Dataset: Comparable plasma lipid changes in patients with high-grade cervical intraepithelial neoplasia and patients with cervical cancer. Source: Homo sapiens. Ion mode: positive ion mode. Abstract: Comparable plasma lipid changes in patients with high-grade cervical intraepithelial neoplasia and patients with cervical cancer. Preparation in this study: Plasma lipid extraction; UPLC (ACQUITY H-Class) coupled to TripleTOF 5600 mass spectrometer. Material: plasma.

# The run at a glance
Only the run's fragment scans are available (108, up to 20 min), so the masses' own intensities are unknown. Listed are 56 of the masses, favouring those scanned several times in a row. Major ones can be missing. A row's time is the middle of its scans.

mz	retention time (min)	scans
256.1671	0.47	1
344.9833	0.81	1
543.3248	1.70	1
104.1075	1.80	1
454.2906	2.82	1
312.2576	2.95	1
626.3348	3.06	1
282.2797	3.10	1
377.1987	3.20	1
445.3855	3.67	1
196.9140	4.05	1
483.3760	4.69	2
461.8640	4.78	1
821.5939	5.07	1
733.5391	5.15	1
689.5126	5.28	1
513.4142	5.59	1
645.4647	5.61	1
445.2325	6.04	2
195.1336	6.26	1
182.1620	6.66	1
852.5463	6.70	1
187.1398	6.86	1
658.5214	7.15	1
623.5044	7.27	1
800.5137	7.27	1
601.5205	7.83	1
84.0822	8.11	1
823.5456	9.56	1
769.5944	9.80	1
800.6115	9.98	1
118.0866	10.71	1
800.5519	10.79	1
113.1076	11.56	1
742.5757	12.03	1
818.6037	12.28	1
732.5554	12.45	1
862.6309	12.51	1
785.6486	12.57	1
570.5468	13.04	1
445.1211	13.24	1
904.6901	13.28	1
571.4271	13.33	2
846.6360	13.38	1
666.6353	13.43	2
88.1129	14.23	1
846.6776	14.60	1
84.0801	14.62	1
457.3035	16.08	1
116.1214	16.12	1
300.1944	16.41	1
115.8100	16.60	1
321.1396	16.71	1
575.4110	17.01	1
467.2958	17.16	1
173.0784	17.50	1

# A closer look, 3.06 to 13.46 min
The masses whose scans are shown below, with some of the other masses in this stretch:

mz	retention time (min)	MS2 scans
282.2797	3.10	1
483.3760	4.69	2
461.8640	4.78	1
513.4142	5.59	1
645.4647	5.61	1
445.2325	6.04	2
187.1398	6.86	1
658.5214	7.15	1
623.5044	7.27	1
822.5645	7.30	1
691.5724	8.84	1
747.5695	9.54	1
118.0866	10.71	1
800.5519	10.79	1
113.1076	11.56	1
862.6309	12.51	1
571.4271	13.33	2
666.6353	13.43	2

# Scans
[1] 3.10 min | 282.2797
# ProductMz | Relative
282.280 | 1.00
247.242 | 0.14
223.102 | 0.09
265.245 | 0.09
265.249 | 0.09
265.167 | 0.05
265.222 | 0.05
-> Ion formula probably C18H36NO+.

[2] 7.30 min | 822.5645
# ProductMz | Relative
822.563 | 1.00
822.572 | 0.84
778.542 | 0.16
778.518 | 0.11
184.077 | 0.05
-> A weak lead: PC 38:6;O, C46H80NO9P, [M+H]+.
Peak assignments: 184.077 C12H10NO+; 778.542 C44H77NO8P+; 822.563 C46H81NO9P+ (precursor); 822.572 C46H81NO9P+ (precursor)

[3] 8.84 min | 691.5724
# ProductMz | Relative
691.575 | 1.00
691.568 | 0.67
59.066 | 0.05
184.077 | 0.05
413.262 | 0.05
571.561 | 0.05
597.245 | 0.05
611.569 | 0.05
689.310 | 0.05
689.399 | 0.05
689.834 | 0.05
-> Ion formula probably C38H80N2O6P+.

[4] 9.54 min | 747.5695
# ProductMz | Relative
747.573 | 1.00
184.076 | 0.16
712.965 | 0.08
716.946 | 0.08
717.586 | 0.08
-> A weak lead: PC 32:2, C40H76NO8P, [M+NH4]+.

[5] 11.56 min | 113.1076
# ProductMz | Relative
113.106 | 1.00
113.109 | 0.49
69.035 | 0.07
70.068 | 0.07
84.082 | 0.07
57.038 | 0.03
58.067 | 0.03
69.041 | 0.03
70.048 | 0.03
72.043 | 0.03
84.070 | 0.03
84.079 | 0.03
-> Likely formula C6H12N2 ([M+H]+, ion C6H13N2+).

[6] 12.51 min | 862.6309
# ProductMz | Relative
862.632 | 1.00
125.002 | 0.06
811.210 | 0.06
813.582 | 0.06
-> Likely formula C50H88NO8P ([M+H]+, ion C50H89NO8P+). A better scan would help confirm this.
Peak assignments: 813.582 C49H82O7P+; 862.632 C50H89NO8P+ (precursor)

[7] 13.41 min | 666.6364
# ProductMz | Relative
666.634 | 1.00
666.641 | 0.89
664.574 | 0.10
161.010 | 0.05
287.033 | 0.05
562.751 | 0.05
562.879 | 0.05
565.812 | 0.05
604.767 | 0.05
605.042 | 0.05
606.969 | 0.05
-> Likely inorganic or metal-containing ion.

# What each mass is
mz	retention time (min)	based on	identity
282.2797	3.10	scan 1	tentatively C18H36NO+
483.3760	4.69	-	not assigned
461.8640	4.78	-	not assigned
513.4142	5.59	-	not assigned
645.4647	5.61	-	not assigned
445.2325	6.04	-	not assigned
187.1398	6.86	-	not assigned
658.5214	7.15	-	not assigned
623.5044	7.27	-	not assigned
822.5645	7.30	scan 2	tentatively PC 38:6;O, C46H80NO9P [M+H]+
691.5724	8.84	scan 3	tentatively C38H80N2O6P+
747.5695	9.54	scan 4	tentatively PC 32:2, C40H76NO8P [M+NH4]+
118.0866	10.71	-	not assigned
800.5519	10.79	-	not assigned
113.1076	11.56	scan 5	probably C6H12N2 [M+H]+
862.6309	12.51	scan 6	probably C50H88NO8P [M+H]+
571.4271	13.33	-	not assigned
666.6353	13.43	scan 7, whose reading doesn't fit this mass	not assigned